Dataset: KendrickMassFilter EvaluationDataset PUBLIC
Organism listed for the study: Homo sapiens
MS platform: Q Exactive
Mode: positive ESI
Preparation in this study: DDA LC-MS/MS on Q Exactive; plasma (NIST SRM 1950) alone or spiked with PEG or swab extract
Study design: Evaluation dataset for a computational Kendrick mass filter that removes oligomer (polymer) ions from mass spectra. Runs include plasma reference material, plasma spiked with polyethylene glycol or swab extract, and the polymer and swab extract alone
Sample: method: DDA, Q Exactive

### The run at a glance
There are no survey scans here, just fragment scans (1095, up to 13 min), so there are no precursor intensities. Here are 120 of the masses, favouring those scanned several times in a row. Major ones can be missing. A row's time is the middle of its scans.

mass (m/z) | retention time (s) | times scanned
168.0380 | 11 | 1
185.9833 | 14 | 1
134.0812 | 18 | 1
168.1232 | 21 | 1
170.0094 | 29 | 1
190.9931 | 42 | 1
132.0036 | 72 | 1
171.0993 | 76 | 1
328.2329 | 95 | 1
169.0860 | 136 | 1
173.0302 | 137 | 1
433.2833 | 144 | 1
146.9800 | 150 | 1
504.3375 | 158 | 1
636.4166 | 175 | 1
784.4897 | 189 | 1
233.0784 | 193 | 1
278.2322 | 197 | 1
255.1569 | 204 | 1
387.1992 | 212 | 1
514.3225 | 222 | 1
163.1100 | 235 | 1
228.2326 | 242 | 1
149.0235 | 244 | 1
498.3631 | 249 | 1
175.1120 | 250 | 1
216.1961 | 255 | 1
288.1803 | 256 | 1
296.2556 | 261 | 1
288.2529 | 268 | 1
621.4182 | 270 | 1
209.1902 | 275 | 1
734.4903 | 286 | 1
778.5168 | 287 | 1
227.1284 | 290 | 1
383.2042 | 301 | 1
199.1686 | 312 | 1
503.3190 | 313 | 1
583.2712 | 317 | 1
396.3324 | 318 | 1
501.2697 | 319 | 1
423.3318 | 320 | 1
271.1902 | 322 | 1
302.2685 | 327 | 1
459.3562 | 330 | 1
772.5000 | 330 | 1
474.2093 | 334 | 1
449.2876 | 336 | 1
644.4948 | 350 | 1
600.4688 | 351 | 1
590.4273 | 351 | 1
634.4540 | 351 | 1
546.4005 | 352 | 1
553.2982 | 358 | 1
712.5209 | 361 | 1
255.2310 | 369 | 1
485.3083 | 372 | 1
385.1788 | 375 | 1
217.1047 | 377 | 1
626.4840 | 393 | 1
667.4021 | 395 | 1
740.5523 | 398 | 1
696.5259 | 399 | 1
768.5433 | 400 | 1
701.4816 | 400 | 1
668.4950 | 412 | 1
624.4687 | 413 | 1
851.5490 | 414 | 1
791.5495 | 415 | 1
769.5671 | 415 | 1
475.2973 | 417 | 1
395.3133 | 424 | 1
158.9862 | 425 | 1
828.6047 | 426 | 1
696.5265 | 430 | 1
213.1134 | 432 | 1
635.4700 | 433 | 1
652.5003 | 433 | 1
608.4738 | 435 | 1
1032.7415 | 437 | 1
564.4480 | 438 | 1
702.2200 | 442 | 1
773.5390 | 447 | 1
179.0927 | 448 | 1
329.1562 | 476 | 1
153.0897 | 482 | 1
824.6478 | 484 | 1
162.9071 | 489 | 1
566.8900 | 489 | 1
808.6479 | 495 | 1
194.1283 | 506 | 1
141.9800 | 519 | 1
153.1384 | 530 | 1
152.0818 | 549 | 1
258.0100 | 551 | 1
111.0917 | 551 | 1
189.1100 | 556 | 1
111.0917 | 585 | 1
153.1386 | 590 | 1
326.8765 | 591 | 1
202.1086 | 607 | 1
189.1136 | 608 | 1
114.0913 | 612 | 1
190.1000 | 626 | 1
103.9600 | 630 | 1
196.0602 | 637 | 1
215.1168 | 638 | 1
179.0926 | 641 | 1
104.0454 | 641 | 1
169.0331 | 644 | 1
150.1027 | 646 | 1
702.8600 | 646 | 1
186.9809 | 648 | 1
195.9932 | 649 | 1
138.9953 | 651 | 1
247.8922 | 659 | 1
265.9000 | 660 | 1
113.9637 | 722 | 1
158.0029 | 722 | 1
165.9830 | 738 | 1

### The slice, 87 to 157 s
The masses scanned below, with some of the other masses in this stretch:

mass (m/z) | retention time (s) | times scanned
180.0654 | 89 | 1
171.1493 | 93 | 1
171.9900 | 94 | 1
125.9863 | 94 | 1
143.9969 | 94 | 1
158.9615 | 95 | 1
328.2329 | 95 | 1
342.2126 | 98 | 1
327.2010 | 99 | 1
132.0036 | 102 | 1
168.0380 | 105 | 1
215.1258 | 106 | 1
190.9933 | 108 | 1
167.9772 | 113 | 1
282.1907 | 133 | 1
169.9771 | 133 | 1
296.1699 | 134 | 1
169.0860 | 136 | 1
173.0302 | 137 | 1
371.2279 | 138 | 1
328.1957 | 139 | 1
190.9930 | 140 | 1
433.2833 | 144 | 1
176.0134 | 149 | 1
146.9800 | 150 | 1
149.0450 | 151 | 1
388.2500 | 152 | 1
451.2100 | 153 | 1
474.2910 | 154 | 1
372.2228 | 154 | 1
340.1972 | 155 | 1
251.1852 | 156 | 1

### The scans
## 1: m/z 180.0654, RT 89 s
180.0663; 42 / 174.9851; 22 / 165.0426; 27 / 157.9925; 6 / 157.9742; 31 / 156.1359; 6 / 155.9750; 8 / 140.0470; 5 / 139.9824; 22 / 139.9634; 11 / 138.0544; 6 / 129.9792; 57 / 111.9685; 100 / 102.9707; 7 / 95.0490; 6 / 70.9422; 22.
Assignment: Ion formula C9H10NO3+; adduct and structure open. A better scan would help confirm this. Some main peaks are unassigned, so the spectrum may be mixed.

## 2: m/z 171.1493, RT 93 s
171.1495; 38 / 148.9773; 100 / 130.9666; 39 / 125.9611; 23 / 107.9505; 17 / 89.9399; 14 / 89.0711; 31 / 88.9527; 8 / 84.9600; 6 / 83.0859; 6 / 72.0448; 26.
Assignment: Tentative composition C9H19N2O+. Some main peaks are unassigned, so the spectrum may be mixed.

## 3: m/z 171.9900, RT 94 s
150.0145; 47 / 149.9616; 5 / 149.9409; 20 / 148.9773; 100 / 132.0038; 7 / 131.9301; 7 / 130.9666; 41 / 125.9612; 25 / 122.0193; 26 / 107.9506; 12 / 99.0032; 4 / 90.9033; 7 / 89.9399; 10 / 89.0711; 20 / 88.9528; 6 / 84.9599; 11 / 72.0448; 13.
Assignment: Probably not a sample metabolite as such: iron adduct ion, FeC2H9N2O2Na+. (p = 0.91)

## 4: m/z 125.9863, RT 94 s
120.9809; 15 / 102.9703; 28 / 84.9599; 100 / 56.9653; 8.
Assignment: Probably not a sample metabolite as such: calcium adduct ion, CaC3H4NO2+. (p = 0.65)

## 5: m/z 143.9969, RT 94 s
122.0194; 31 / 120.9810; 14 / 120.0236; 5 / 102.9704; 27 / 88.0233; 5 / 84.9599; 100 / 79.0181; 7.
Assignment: Reads as inorganic or metal-containing ion. (p = 0.80)

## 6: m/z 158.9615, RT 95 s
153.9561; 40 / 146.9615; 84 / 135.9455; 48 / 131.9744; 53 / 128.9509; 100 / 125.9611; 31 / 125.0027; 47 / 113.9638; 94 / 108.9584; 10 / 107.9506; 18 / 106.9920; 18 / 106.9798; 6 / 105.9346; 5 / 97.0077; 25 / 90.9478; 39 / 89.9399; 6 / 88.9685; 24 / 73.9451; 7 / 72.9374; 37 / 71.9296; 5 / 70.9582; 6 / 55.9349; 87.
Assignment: Reads as salt cluster ion. (p = 0.80)

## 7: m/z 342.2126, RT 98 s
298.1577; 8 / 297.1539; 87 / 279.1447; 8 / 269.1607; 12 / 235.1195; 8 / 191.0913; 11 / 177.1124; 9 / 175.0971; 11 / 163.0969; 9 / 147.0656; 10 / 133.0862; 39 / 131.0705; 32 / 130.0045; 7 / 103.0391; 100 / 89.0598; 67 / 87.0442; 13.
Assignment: Tentatively CCOC(=O)COCCOCCOCCOCCOCCO or a related isomer (C14H28O8, [M+NH4]+). (p = 0.51).
Fragment ions:
- 297.1539 C12H25O8+ (loss of C2H7N)
- 279.1447 C12H23O7+
- 269.1607 C11H25O7+ (loss of C3H7NO)
- 177.1124 C8H17O4+
- 175.0971 C8H15O4+
- 163.0969 C7H15O4+
- 147.0656 C6H11O4+
- 133.0862 C6H13O3+
- 131.0705 C6H11O3+
- 103.0391 C4H7O3+
- 89.0598 C4H9O2+
- 87.0442 C4H7O2+
Candidates for C14H28O8 [M+NH4]+, with the chance of each:
- CCOC(=O)COCCOCCOCCOCCOCCO, p=42%
- something else, p=58%

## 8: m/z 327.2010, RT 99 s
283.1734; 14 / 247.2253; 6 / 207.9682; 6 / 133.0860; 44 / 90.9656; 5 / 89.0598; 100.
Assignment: [M+H]+ of C14H30O8: heptaethylene glycol, OCCOCCOCCOCCOCCOCCOCCO, or an isomer much like it. (p = 0.94). Likely class: Organooxygen compounds.
Fragment ions:
- 133.0860 C6H13O3+
- 89.0598 C4H9O2+
Candidates for C14H30O8 [M+H]+, with the chance of each:
- heptaethylene glycol, OCCOCCOCCOCCOCCOCCOCCO, p=48%
- something else, p=52%

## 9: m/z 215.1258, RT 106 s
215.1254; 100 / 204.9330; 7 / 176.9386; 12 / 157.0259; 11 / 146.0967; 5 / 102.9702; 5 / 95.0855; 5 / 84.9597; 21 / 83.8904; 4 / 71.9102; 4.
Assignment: Low-mass fragments fit 146.0967 C10H12N+, 95.0855 C7H11+.

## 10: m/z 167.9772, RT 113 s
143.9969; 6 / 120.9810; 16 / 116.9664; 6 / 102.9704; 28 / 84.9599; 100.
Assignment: Reads as inorganic or metal-containing ion. (p = 0.80)

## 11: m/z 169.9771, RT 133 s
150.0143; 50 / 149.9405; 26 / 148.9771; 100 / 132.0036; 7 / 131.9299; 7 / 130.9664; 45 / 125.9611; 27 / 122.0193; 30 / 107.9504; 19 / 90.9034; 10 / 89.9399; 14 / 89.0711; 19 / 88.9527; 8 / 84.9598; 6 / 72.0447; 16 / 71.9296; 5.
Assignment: Reads as inorganic or metal-containing ion. (p = 0.80)

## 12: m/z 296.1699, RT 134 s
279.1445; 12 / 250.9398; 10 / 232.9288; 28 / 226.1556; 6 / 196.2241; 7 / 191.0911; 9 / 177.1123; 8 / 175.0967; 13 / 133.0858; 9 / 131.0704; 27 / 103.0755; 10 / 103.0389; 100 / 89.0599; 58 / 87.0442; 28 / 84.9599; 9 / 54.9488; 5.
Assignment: [M+NH4]+ of C12H22O7; best candidate, uncertain: 1,4,7,10,13,16-hexaoxacyclooctadecan-2-one, O=C1COCCOCCOCCOCCOCCO1. (p = 0.62).
Fragment ions:
- 279.1445 C12H23O7+ (loss of NH3)
- 191.0911 C8H15O5+
- 177.1123 C8H17O4+
- 175.0967 C8H15O4+
- 133.0858 C6H13O3+
- 131.0704 C6H11O3+
- 103.0755 C5H11O2+
- 103.0389 C4H7O3+
- 89.0599 C4H9O2+
- 87.0442 C4H7O2+
Candidates for C12H22O7 [M+NH4]+, with the chance of each:
- 1,4,7,10,13,16-hexaoxacyclooctadecan-2-one, O=C1COCCOCCOCCOCCOCCO1, p=62%
- something else, p=38%

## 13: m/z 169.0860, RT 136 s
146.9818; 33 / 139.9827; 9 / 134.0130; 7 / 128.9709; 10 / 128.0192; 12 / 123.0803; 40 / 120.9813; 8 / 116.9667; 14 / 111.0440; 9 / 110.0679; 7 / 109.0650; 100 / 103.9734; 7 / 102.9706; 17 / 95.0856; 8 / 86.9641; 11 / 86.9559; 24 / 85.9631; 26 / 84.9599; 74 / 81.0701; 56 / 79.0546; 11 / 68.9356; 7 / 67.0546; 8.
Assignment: C9H13O3+; most likely C9H12O3 as [M+H]+. No structure assigned. Some main peaks are unassigned, so the spectrum may be mixed.

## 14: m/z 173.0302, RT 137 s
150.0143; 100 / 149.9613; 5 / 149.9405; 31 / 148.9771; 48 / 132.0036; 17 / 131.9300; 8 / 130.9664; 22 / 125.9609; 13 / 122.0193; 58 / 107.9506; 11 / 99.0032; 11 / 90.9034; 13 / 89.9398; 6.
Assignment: Reads as inorganic or metal-containing ion. (p = 0.80)

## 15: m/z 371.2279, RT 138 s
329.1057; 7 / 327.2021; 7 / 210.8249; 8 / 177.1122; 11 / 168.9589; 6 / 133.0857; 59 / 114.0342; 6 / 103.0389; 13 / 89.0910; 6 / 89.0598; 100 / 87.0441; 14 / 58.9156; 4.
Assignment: [M+H]+ of C16H34O9: Octaethylene glycol, OCCOCCOCCOCCOCCOCCOCCOCCO, or an isomer much like it. (p = 0.90). Likely class: Organooxygen compounds.
Fragment ions:
- 327.2021 C14H31O8+ (loss of C2H4O)
- 177.1122 C8H17O4+
- 133.0857 C6H13O3+
- 103.0389 C4H7O3+
- 89.0598 C4H9O2+
- 87.0441 C4H7O2+
Candidates for C16H34O9 [M+H]+, with the chance of each:
- Octaethylene glycol, OCCOCCOCCOCCOCCOCCOCCOCCO, p=45%
- something else, p=55%

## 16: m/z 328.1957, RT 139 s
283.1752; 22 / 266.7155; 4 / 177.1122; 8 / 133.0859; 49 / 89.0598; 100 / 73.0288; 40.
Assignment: Likely O=COCCOCCOCCOCCOCCOCCO (C13H26O8, [M+NH4]+). (p = 0.75). Likely class: Carboxylic acids and derivatives.
Fragment ions:
- 283.1752 C12H27O7+ (loss of CH3NO)
- 177.1122 C8H17O4+
- 133.0859 C6H13O3+
- 89.0598 C4H9O2+
- 73.0288 C3H5O2+
Candidates for C13H26O8 [M+NH4]+, with the chance of each:
- O=COCCOCCOCCOCCOCCOCCO, p=75%
- something else, p=25%

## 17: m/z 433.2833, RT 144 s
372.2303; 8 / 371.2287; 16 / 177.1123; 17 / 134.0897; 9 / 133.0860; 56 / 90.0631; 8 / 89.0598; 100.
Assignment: Low-mass fragments fit 133.0860 C6H13O3+, 89.0598 C4H9O2+. Commonly read as 133.0860 (polyethylene glycol unit), 89.0598 (polyethylene glycol unit), though other structures fit.

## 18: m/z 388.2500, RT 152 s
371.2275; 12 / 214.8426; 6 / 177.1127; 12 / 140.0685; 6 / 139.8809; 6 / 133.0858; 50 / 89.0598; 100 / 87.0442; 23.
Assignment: Low-mass fragments fit 133.0858 C6H13O3+, 89.0598 C4H9O2+, 87.0442 C4H7O2+. Commonly read as 133.0858 (polyethylene glycol unit), 89.0598 (polyethylene glycol unit), though other structures fit.

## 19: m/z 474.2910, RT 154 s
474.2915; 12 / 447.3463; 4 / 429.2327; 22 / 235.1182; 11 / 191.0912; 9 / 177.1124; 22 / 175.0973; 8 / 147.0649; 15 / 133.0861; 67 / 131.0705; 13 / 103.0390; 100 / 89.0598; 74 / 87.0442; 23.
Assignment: C20H44NO11+; most likely C20H40O11 as [M+NH4]+. No structure assigned. (p = 0.98).
Fragment ions:
- 474.2915 C20H44NO11+ precursor
- 429.2327 C18H37O11+ (loss of C2H7N)
- 235.1182 C10H19O6+
- 191.0912 C8H15O5+
- 177.1124 C8H17O4+
- 175.0973 C8H15O4+
- 147.0649 C6H11O4+
- 133.0861 C6H13O3+
- 131.0705 C6H11O3+
- 103.0390 C4H7O3+
- 89.0598 C4H9O2+
- 87.0442 C4H7O2+
Candidates for C20H40O11 [M+NH4]+, with the chance of each:
- CCOC(=O)COCCOCCOCCOCCOCCOCCOCCOCCO (in silico), p=19%
- something else, p=81%

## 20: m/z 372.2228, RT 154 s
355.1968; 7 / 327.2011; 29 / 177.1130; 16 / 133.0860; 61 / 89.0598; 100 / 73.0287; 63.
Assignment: C15H34NO9+; most likely C15H30O9 as [M+NH4]+. No structure assigned. (p = 0.99). Likely class: Carboxylic acids and derivatives.
Fragment ions:
- 355.1968 C15H31O9+ (loss of NH3)
- 327.2011 C14H31O8+ (loss of CH3NO)
- 177.1130 C8H17O4+
- 133.0860 C6H13O3+
- 89.0598 C4H9O2+
- 73.0287 C3H5O2+
Candidates for C15H30O9 [M+NH4]+, with the chance of each:
- O=COCCOCCOCCOCCOCCOCCOCCO (in silico), p=22%
- O=C(O)CCOCCOCCOCCOCCOCCOCCO, p=5%
- something else, p=73%

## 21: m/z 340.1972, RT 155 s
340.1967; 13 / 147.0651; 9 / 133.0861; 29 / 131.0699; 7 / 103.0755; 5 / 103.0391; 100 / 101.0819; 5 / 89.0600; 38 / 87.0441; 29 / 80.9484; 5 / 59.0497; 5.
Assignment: Ion formula C14H30NO8+; adduct and structure open. (p = 0.99).
Fragment ions:
- 340.1967 C14H30NO8+ precursor
- 147.0651 C6H11O4+
- 133.0861 C6H13O3+
- 131.0699 C6H11O3+
- 103.0755 C5H11O2+
- 103.0391 C4H7O3+
- 89.0600 C4H9O2+
- 87.0441 C4H7O2+
- 59.0497 C3H7O+
Candidates for C14H26O8 [M+NH4]+, with the chance of each:
- 1,4,7,10,13,16,19-heptaoxacyclohenicosan-2-one, O=C1COCCOCCOCCOCCOCCOCCO1, p=13%
- C=COCCOCCOCCOCCOCCOCC(=O)O, p=5%
- CC(C)(C)OC(=O)COCCOCCOCCOCC(=O)O, p=3%
- something else, p=79%

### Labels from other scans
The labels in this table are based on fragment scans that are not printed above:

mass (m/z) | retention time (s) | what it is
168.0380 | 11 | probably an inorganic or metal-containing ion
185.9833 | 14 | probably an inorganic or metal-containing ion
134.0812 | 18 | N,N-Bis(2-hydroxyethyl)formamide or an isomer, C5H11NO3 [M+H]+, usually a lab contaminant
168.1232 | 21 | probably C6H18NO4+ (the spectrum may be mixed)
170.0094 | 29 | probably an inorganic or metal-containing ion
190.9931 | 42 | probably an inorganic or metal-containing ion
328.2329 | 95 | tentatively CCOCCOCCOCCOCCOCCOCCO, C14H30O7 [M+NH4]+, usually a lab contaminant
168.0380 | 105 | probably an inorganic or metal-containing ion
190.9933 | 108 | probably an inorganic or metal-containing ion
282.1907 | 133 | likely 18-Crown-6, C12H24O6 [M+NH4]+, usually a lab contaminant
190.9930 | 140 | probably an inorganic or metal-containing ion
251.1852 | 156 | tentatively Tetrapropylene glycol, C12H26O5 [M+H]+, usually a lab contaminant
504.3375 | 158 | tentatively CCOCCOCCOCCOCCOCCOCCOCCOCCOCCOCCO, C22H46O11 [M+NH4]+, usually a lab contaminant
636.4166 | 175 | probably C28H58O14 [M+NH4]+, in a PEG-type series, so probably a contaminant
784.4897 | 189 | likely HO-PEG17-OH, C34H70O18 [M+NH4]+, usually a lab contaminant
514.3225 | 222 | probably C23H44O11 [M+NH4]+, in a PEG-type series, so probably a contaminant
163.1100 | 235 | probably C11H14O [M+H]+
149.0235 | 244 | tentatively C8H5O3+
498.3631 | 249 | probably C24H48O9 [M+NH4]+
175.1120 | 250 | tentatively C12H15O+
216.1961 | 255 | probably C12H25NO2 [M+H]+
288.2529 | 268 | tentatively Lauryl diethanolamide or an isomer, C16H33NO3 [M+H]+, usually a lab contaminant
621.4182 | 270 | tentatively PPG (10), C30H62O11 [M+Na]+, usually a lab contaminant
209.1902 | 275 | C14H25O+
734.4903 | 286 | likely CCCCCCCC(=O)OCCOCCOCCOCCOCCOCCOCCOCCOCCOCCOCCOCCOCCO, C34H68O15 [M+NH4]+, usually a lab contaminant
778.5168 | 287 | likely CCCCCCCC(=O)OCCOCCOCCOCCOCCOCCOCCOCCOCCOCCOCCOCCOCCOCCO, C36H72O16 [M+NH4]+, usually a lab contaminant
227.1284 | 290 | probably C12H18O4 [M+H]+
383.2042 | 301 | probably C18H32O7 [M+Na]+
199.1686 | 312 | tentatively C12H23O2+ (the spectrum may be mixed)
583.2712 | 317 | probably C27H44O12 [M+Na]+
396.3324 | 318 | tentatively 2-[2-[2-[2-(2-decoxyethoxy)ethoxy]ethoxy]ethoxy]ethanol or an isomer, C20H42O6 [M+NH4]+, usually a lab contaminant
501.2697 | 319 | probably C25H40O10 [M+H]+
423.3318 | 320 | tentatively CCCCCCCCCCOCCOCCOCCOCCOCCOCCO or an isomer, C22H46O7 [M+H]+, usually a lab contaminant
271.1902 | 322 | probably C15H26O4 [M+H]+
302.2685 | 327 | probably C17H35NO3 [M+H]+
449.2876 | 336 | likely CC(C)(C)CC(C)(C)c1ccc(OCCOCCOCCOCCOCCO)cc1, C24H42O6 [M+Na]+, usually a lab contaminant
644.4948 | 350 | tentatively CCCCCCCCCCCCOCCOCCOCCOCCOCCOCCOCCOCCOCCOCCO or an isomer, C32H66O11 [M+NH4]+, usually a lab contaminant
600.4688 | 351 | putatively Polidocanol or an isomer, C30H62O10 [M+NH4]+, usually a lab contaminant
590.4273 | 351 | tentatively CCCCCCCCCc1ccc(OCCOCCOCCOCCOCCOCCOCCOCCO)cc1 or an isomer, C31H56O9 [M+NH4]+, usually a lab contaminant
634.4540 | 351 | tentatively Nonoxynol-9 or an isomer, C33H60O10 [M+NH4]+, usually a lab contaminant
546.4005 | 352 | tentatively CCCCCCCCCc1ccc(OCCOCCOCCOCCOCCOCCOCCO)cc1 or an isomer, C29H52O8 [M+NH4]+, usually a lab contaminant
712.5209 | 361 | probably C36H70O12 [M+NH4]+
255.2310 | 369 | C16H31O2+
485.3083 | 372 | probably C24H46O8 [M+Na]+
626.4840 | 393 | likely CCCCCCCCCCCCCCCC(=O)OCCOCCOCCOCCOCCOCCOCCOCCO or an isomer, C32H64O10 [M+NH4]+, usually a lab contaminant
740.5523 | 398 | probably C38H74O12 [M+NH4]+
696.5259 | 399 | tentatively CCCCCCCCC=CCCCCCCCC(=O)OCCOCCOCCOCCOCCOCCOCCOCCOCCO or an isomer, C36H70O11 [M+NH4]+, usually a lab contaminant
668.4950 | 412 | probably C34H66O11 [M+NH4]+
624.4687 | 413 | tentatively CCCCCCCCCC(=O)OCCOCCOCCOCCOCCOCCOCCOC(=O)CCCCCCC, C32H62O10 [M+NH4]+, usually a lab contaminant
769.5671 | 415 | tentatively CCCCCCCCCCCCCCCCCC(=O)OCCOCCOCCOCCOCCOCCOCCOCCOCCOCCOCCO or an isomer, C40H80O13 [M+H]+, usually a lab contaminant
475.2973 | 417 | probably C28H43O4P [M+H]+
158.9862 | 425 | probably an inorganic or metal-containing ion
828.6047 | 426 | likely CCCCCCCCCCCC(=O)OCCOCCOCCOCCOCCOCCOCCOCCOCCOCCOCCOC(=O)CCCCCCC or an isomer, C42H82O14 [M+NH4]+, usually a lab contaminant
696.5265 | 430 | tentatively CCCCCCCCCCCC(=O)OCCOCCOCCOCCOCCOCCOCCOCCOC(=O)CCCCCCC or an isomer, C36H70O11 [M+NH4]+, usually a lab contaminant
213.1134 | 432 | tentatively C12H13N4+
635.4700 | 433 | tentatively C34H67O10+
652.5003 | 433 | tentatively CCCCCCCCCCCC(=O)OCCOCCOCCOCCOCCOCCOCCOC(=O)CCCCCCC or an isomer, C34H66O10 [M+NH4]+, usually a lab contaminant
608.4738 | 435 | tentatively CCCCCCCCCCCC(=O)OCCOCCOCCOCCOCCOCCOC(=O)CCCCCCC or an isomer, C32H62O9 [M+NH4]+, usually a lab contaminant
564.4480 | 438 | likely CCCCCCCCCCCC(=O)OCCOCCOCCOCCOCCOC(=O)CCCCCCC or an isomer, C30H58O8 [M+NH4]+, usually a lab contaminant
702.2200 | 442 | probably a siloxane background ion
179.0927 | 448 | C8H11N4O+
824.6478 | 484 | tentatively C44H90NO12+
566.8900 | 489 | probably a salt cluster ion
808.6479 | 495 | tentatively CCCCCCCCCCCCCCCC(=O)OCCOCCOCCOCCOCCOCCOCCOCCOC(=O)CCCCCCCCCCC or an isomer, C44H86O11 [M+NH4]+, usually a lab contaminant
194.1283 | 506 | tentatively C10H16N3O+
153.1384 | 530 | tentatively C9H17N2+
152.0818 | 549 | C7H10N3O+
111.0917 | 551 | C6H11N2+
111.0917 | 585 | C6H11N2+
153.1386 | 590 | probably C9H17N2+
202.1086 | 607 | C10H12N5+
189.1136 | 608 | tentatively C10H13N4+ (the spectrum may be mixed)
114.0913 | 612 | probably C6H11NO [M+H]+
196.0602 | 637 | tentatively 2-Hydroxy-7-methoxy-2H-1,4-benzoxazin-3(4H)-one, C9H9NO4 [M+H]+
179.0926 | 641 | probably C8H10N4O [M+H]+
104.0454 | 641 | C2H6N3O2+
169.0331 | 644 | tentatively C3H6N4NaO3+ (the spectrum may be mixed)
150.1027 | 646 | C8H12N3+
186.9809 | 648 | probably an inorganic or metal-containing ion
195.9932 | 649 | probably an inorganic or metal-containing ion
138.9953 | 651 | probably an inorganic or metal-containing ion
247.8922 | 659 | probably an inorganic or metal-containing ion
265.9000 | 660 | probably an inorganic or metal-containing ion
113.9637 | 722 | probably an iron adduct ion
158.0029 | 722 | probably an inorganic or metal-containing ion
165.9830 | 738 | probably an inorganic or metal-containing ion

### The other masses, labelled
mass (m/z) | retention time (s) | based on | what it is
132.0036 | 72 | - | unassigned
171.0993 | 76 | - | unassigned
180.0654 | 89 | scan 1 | probably C9H10NO3+ (the spectrum may be mixed)
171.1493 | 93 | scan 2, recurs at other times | tentatively C9H19N2O+ (the spectrum may be mixed) (perhaps background, or a peak's tail)
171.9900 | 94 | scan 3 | probably an iron adduct ion
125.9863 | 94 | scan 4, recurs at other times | probably a calcium adduct ion (perhaps background, or a peak's tail)
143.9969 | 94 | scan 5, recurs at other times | probably an inorganic or metal-containing ion (perhaps background, or a peak's tail)
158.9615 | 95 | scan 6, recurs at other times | probably a salt cluster ion (perhaps background, or a peak's tail)
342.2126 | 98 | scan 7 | tentatively CCOC(=O)COCCOCCOCCOCCOCCO or an isomer, C14H28O8 [M+NH4]+, usually a lab contaminant
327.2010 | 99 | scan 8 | heptaethylene glycol or an isomer, C14H30O8 [M+H]+, usually a lab contaminant
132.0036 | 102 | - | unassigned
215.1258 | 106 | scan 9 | unassigned
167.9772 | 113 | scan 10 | probably an inorganic or metal-containing ion
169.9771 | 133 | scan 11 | probably an inorganic or metal-containing ion
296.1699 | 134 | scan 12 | tentatively 1,4,7,10,13,16-hexaoxacyclooctadecan-2-one, C12H22O7 [M+NH4]+, usually a lab contaminant
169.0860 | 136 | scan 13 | probably C9H12O3 [M+H]+ (the spectrum may be mixed)
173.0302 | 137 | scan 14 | probably an inorganic or metal-containing ion
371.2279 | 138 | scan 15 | Octaethylene glycol or an isomer, C16H34O9 [M+H]+, usually a lab contaminant
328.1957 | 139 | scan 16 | likely O=COCCOCCOCCOCCOCCOCCO, C13H26O8 [M+NH4]+, usually a lab contaminant
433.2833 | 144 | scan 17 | unassigned
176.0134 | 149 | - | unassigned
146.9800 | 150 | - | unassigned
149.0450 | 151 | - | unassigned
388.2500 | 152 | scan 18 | unassigned
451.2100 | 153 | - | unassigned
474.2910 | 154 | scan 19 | probably C20H40O11 [M+NH4]+, in a PEG-type series, so probably a contaminant
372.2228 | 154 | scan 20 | probably C15H30O9 [M+NH4]+
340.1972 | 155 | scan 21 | C14H30NO8+
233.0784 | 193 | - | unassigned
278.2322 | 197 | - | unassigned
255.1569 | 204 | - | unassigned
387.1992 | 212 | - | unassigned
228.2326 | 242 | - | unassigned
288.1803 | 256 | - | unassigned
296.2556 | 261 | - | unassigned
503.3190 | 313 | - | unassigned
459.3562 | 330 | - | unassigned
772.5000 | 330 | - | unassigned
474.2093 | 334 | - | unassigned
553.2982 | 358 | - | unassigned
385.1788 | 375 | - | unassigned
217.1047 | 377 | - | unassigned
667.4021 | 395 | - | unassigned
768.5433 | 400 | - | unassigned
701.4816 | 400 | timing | probably [M+Na]+ of the molecule that gives 696.5259 (C36H70O11), usually a lab contaminant
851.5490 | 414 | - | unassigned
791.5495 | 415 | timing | probably [M+Na]+ of the molecule that gives 769.5671 (C40H80O13), usually a lab contaminant
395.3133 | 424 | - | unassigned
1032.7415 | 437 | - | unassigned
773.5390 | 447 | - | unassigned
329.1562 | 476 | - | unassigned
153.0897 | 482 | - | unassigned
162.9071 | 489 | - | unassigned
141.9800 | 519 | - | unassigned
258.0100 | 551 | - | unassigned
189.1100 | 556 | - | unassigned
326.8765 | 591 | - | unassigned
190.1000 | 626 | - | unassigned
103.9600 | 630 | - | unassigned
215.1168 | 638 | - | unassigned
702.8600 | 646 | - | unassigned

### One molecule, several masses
- At 399 s, 2 masses probably come from one molecule, tentatively CCCCCCCCC=CCCCCCCCC(=O)OCCOCCOCCOCCOCCOCCOCCOCCOCCO or an isomer (C36H70O11), usually a lab contaminant: 696.5259 [M+NH4]+ and 701.4816 [M+Na]+.
- At 415 s, 2 masses probably come from one molecule, tentatively CCCCCCCCCCCCCCCCCC(=O)OCCOCCOCCOCCOCCOCCOCCOCCOCCOCCOCCO or an isomer (C40H80O13), usually a lab contaminant: 769.5671 [M+H]+ and 791.5495 [M+Na]+.